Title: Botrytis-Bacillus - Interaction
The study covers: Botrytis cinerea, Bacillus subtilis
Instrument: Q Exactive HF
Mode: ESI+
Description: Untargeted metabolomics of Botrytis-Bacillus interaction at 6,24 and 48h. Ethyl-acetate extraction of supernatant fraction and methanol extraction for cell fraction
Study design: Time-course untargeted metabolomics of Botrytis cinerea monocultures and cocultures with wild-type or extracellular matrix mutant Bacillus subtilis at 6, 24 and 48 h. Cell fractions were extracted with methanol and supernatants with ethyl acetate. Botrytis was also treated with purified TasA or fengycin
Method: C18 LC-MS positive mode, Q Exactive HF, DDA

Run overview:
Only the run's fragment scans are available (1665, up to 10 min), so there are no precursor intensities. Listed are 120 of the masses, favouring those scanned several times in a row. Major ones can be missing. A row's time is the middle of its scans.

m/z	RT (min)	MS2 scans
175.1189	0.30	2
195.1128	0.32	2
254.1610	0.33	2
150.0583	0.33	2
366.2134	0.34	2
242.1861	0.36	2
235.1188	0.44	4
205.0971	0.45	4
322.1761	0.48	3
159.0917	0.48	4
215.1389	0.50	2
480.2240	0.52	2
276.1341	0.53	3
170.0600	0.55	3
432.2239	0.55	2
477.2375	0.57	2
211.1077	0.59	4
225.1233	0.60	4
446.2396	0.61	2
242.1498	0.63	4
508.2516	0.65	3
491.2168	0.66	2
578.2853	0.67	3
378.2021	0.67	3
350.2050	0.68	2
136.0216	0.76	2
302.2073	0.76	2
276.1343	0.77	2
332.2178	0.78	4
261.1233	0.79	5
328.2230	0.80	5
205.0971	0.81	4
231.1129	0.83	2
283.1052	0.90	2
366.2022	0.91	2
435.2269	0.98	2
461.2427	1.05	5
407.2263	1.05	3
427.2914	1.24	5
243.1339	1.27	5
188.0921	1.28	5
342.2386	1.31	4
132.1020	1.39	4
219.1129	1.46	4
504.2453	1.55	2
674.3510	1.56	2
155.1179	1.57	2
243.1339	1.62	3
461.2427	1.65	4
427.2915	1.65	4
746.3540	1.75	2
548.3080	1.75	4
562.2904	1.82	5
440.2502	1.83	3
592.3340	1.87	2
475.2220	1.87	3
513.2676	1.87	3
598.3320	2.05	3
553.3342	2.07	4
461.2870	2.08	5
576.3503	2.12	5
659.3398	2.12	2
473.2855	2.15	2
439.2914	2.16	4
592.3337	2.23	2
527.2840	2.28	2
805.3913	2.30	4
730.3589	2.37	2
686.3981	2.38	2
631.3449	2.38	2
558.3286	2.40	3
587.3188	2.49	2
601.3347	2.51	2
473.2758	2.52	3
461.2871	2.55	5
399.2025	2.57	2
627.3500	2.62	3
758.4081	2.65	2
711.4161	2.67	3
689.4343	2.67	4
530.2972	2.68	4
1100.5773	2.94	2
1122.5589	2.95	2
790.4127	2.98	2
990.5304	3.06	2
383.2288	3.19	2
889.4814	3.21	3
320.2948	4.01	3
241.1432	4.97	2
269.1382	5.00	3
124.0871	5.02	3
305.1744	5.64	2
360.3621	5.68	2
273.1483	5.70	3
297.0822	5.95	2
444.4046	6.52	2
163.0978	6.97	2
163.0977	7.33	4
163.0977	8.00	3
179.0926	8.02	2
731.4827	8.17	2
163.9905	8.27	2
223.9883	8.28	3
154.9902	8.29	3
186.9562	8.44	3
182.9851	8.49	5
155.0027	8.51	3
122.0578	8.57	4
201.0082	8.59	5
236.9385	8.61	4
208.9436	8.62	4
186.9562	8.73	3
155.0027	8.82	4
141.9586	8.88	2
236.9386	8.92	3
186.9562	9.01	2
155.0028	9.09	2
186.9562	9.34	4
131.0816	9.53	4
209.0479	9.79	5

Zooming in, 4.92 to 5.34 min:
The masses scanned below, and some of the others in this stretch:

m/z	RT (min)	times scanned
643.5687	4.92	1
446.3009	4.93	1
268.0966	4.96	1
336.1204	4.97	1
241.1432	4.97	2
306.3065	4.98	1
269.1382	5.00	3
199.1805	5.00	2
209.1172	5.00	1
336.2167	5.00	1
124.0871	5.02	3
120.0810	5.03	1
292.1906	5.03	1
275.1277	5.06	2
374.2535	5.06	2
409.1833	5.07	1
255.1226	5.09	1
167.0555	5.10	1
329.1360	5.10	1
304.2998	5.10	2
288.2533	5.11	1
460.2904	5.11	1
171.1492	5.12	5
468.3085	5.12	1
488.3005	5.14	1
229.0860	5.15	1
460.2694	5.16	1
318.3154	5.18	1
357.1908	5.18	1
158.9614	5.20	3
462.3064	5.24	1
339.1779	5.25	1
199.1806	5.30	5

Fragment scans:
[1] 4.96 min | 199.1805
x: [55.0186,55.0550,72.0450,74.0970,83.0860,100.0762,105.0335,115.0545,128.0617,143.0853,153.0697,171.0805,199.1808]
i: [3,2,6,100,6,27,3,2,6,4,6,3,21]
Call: C11H23N2O+; most likely C11H22N2O as [M+H]+. No structure assigned. Class: Organic carbonic acids and derivatives.
Peak formulas, by exact mass: 72.0450 C3H6NO+ loss of C8H17N; 74.0970 C4H12N+ loss of C7H11NO; 83.0860 C6H11+ loss of C5H12N2O; 100.0762 C5H10NO+ loss of C6H13N; 199.1808 precursor
Structure candidates for C11H22N2O [M+H]+, most likely first: 3-cyclohexyl-1,1-diethylurea, CCN(CC)C(=O)NC1CCCCC1: 0.20; other: 0.80

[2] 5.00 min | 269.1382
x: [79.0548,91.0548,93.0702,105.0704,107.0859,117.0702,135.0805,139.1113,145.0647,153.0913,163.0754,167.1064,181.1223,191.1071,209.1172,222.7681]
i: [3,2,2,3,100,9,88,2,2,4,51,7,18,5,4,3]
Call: Composition C14H21O5+; not identified further.
Peak formulas, by exact mass: 107.0859 C8H11+ loss of C6H10O5; 117.0702 C9H9+ loss of C5H12O5; 135.0805 C9H11O+ loss of C5H10O4; 153.0913 C9H13O2+ loss of C5H8O3; 163.0754 C10H11O2+ loss of C4H10O3; 167.1064 C10H15O2+ loss of C4H6O3; 181.1223 C11H17O2+ loss of C3H4O3; 191.1071 C12H15O2+ loss of C2H6O3

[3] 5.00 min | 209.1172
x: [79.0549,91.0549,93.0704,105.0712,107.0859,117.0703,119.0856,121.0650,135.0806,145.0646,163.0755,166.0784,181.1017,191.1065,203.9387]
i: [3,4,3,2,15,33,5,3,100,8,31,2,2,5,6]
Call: Composition C12H17O3+; not identified further.
Peak formulas, by exact mass: 107.0859 C8H11+ loss of C4H6O3; 117.0703 C9H9+ loss of C3H8O3; 119.0856 C9H11+ loss of C3H6O3; 135.0806 C9H11O+ loss of C3H6O2; 145.0646 C10H9O+; 163.0755 C10H11O2+ loss of C2H6O; 191.1065 C12H15O2+ loss of H2O

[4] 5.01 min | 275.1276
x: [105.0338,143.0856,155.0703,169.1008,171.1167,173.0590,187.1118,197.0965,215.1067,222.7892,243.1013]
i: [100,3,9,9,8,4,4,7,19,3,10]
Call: Composition C16H19O4+; not identified further.
Peak formulas, by exact mass: 105.0338 C7H5O+ loss of C9H14O3; 155.0703 C8H11O3+ loss of C8H8O; 169.1008 C13H13+ loss of C3H6O4; 171.1167 C13H15+ loss of C3H4O4; 173.0590 C11H9O2+ loss of C5H10O2; 187.1118 C13H15O+ loss of C3H4O3; 197.0965 C14H13O+ loss of C2H6O3; 215.1067 C14H15O2+ loss of C2H4O2; 243.1013 C15H15O3+ loss of CH4O

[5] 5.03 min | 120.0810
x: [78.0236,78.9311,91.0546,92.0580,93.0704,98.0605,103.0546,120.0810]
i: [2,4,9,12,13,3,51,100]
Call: Composition C8H10N+; not identified further.
Peak formulas, by exact mass: 91.0546 C7H7+ loss of CH3N; 93.0704 C7H9+ loss of HCN; 103.0546 C8H7+ loss of NH3; 120.0810 precursor

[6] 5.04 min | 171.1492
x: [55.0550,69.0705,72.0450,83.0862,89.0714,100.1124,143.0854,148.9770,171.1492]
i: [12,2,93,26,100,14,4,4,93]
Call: C9H19N2O+; most likely C9H18N2O as [M+H]+. No structure assigned.
Peak formulas, by exact mass: 55.0550 C4H7+ loss of C5H12N2O; 72.0450 C3H6NO+ loss of C6H13N; 83.0862 C6H11+ loss of C3H8N2O; 89.0714 C3H9N2O+ loss of C6H10; 100.1124 C6H14N+ loss of C3H5NO; 171.1492 precursor
Structure candidates for C9H18N2O [M+H]+, most likely first: 3-Cyclohexyl-1,1-dimethylurea, CN(C)C(=O)NC1CCCCC1: 0.28; other: 0.72

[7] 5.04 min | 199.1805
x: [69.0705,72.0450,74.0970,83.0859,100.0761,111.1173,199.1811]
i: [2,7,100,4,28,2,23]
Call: C11H23N2O+; most likely C11H22N2O as [M+H]+. No structure assigned. Class: Organic carbonic acids and derivatives.
Peak formulas, by exact mass: 72.0450 C3H6NO+ loss of C8H17N; 74.0970 C4H12N+ loss of C7H11NO; 83.0859 C6H11+ loss of C5H12N2O; 100.0761 C5H10NO+ loss of C6H13N; 199.1811 precursor
Structure candidates for C11H22N2O [M+H]+, most likely first: 3-cyclohexyl-1,1-diethylurea, CCN(CC)C(=O)NC1CCCCC1: 0.20; other: 0.80

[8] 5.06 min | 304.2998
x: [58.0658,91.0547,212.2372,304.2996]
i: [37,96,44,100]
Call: Benzododecinium, CCCCCCCCCCCC[N+](C)(C)Cc1ccccc1 or a close isomer (C21H38N, [M]+). Class: Benzene and substituted derivatives.
Peak formulas, by exact mass: 58.0658 C3H8N+; 91.0547 C7H7+; 212.2372 C14H30N+ loss of C7H8; 304.2996 precursor

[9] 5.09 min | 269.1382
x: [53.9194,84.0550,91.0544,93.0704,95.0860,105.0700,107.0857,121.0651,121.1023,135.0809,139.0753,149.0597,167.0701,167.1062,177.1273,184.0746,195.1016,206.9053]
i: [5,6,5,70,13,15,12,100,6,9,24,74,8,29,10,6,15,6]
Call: Composition C14H21O5+; not identified further.
Peak formulas, by exact mass: 91.0544 C7H7+ loss of C7H14O5; 93.0704 C7H9+ loss of C7H12O5; 95.0860 C7H11+ loss of C7H10O5; 105.0700 C8H9+ loss of C6H12O5; 107.0857 C8H11+ loss of C6H10O5; 121.0651 C8H9O+ loss of C6H12O4; 121.1023 C9H13+ loss of C5H8O5; 135.0809 C9H11O+ loss of C5H10O4; 139.0753 C8H11O2+ loss of C6H10O3; 149.0597 C9H9O2+ loss of C5H12O3; 167.0701 C9H11O3+ loss of C5H10O2; 167.1062 C10H15O2+ loss of C4H6O3; 177.1273 C12H17O+ loss of C2H4O4; 195.1016 C11H15O3+ loss of C3H6O2

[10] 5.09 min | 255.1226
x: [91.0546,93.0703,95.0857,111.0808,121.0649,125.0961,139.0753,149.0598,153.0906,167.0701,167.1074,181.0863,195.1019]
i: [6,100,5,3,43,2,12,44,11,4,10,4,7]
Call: Composition C13H19O5+; not identified further.
Peak formulas, by exact mass: 91.0546 C7H7+ loss of C6H12O5; 93.0703 C7H9+ loss of C6H10O5; 95.0857 C7H11+ loss of C6H8O5; 121.0649 C8H9O+ loss of C5H10O4; 139.0753 C8H11O2+ loss of C5H8O3; 149.0598 C9H9O2+ loss of C4H10O3; 153.0906 C9H13O2+ loss of C4H6O3; 167.1074 C10H15O2+ loss of C3H4O3; 195.1019 C11H15O3+ loss of C2H4O2

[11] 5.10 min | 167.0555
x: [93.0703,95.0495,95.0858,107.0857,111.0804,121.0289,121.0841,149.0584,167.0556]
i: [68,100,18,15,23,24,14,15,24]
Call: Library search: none. Formula: undetermined.

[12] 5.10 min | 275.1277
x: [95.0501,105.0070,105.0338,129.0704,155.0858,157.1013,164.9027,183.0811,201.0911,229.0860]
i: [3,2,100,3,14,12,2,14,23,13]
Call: C16H19O4+; most likely C16H18O4 as [M+H]+. No structure assigned.
Peak formulas, by exact mass: 105.0338 C7H5O+ loss of C9H14O3; 155.0858 C12H11+ loss of C4H8O4; 157.1013 C12H13+ loss of C4H6O4; 183.0811 C13H11O+ loss of C3H8O3; 201.0911 C13H13O2+ loss of C3H6O2; 229.0860 C14H13O3+ loss of C2H6O
Structure candidates for C16H18O4 [M+H]+, most likely first: ethyl 1-benzoyl-2-oxocyclohexane-1-carboxylate, CCOC(=O)C1(C(=O)c2ccccc2)CCCCC1=O: 0.30; other: 0.70

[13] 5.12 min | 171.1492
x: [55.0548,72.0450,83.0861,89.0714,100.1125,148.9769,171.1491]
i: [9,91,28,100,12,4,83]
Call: C9H19N2O+; most likely C9H18N2O as [M+H]+. No structure assigned.
Peak formulas, by exact mass: 55.0548 C4H7+ loss of C5H12N2O; 72.0450 C3H6NO+ loss of C6H13N; 83.0861 C6H11+ loss of C3H8N2O; 89.0714 C3H9N2O+ loss of C6H10; 100.1125 C6H14N+ loss of C3H5NO; 171.1491 precursor
Structure candidates for C9H18N2O [M+H]+, most likely first: 3-Cyclohexyl-1,1-dimethylurea, CN(C)C(=O)NC1CCCCC1: 0.28; other: 0.72

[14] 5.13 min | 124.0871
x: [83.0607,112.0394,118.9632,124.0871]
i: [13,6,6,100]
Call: Tentative composition C6H10N3+.
Peak formulas, by exact mass: 83.0607 C4H7N2+ loss of C2H3N; 124.0871 precursor

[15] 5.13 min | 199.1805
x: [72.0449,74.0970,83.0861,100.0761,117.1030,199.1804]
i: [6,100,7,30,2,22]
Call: C11H23N2O+; most likely C11H22N2O as [M+H]+. No structure assigned. Class: Organic carbonic acids and derivatives.
Peak formulas, by exact mass: 72.0449 C3H6NO+ loss of C8H17N; 74.0970 C4H12N+ loss of C7H11NO; 83.0861 C6H11+ loss of C5H12N2O; 100.0761 C5H10NO+ loss of C6H13N; 199.1804 precursor
Structure candidates for C11H22N2O [M+H]+, most likely first: 3-cyclohexyl-1,1-diethylurea, CCN(CC)C(=O)NC1CCCCC1: 0.20; other: 0.80

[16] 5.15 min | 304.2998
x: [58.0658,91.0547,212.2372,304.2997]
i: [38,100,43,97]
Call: Benzododecinium, CCCCCCCCCCCC[N+](C)(C)Cc1ccccc1 or a close isomer (C21H38N, [M]+).
Peak formulas, by exact mass: 58.0658 C3H8N+; 91.0547 C7H7+; 212.2372 C14H30N+ loss of C7H8; 304.2997 precursor

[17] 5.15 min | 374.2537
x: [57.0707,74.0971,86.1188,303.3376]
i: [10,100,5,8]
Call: Composition C19H36NO6+; not identified further.
Peak formulas, by exact mass: 57.0707 C4H9+; 74.0971 C4H12N+

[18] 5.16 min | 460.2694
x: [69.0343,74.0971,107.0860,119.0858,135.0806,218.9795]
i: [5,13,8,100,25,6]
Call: Composition C26H38NO6+; not identified further. A better scan would help confirm this.
Peak formulas, by exact mass: 69.0343 C4H5O+; 74.0971 C4H12N+; 107.0860 C8H11+; 119.0858 C9H11+; 135.0806 C9H11O+
Structure candidates, most likely first: CC(C)(CCCOc1ccc(OCCCC(C)(C)C(=O)O)c(-c2ccccc2)c1)C(=O)O as [M+NH4]+: 0.26; Militarinone A, CCC(C)CC(C)C=C(C)C=CC=CC(=O)c1c(O)c(C2(O)CCC(O)CC2)cn(O)c1=O as [M+H]+: 0.06; other: 0.68

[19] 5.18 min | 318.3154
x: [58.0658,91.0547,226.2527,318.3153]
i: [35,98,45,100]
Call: [M]+ of C22H40N; probably Benzalkonium, CCCCCCCCCCCCC[N+](C)(C)Cc1ccccc1 or a near isomer. Class: Benzene and substituted derivatives.
Peak formulas, by exact mass: 58.0658 C3H8N+; 91.0547 C7H7+; 226.2527 C15H32N+ loss of C7H8; 318.3153 precursor

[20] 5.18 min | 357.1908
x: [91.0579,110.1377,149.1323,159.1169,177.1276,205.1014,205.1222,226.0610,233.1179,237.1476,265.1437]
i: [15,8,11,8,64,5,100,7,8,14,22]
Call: C18H29O7+; most likely C18H28O7 as [M+H]+. No structure assigned.
Peak formulas, by exact mass: 149.1323 C11H17+; 159.1169 C12H15+ loss of C6H14O7; 177.1276 C12H17O+ loss of C6H12O6; 205.1222 C13H17O2+ loss of C5H12O5; 265.1437 C15H21O4+ loss of C3H8O3

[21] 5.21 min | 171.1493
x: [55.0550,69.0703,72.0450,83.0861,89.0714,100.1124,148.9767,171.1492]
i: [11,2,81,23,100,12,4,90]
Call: C9H19N2O+; most likely C9H18N2O as [M+H]+. No structure assigned.
Peak formulas, by exact mass: 55.0550 C4H7+ loss of C5H12N2O; 72.0450 C3H6NO+ loss of C6H13N; 83.0861 C6H11+ loss of C3H8N2O; 89.0714 C3H9N2O+ loss of C6H10; 100.1124 C6H14N+ loss of C3H5NO; 171.1492 precursor
Structure candidates for C9H18N2O [M+H]+, most likely first: 3-Cyclohexyl-1,1-dimethylurea, CN(C)C(=O)NC1CCCCC1: 0.28; other: 0.72

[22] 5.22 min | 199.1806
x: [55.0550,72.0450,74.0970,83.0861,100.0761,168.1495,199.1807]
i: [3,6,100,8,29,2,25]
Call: C11H23N2O+; most likely C11H22N2O as [M+H]+. No structure assigned. Class: Organic carbonic acids and derivatives.
Peak formulas, by exact mass: 72.0450 C3H6NO+ loss of C8H17N; 74.0970 C4H12N+ loss of C7H11NO; 83.0861 C6H11+ loss of C5H12N2O; 100.0761 C5H10NO+ loss of C6H13N; 199.1807 precursor
Structure candidates for C11H22N2O [M+H]+, most likely first: 3-cyclohexyl-1,1-diethylurea, CCN(CC)C(=O)NC1CCCCC1: 0.20; other: 0.80

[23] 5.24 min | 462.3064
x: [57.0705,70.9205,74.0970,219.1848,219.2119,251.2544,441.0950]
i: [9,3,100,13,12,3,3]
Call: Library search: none. Candidate ion formulas, none certain: C23H44NO8+ 0.15. Small ions: 74.0970 C4H12N+.

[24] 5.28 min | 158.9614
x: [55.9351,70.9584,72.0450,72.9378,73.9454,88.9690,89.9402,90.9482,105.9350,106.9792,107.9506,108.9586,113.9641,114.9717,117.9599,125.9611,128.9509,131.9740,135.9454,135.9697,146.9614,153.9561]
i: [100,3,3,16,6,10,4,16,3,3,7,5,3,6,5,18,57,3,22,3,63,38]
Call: Likely salt cluster ion.

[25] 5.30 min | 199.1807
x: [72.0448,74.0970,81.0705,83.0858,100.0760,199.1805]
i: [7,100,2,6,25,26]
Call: C11H23N2O+; most likely C11H22N2O as [M+H]+. No structure assigned.
Peak formulas, by exact mass: 72.0448 C3H6NO+ loss of C8H17N; 74.0970 C4H12N+ loss of C7H11NO; 83.0858 C6H11+ loss of C5H12N2O; 100.0760 C5H10NO+ loss of C6H13N; 199.1805 precursor
Structure candidates for C11H22N2O [M+H]+, most likely first: 3-cyclohexyl-1,1-diethylurea, CCN(CC)C(=O)NC1CCCCC1: 0.20; other: 0.80

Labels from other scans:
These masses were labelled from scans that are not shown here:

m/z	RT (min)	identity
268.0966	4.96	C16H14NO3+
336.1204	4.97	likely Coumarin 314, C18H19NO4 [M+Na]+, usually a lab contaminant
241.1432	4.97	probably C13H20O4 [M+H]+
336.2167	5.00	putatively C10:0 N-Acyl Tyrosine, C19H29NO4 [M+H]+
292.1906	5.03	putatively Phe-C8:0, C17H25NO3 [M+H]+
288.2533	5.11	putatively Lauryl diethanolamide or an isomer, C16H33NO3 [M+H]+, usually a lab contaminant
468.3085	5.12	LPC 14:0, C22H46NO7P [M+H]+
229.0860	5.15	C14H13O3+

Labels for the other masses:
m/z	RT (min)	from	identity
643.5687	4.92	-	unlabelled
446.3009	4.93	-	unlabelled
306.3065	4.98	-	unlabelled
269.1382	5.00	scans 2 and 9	C14H21O5+
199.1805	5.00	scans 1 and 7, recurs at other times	probably C11H22N2O [M+H]+ (perhaps background, or a peak's tail)
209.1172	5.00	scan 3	C12H17O3+
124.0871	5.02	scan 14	tentatively C6H10N3+
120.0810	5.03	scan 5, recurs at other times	C8H10N+ (perhaps background, or a peak's tail)
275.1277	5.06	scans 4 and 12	probably C16H18O4 [M+H]+
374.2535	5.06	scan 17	C19H36NO6+
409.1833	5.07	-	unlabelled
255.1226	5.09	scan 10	C13H19O5+
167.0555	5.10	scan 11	unlabelled
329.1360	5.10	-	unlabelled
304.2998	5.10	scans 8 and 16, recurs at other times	Benzododecinium or an isomer, C21H38N [M]+, usually a lab contaminant (perhaps background, or a peak's tail)
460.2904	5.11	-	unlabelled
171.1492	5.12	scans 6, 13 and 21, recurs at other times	probably C9H18N2O [M+H]+ (perhaps background, or a peak's tail)
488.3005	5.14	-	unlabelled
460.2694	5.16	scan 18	probably C26H38NO6+
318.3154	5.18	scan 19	likely Benzalkonium or an isomer, C22H40N [M]+, usually a lab contaminant
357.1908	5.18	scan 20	probably C18H28O7 [M+H]+
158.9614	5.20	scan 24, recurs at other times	probably a salt cluster ion (perhaps background, or a peak's tail)
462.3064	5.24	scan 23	unlabelled
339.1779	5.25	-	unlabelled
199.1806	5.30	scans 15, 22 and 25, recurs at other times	probably C11H22N2O [M+H]+ (perhaps background, or a peak's tail)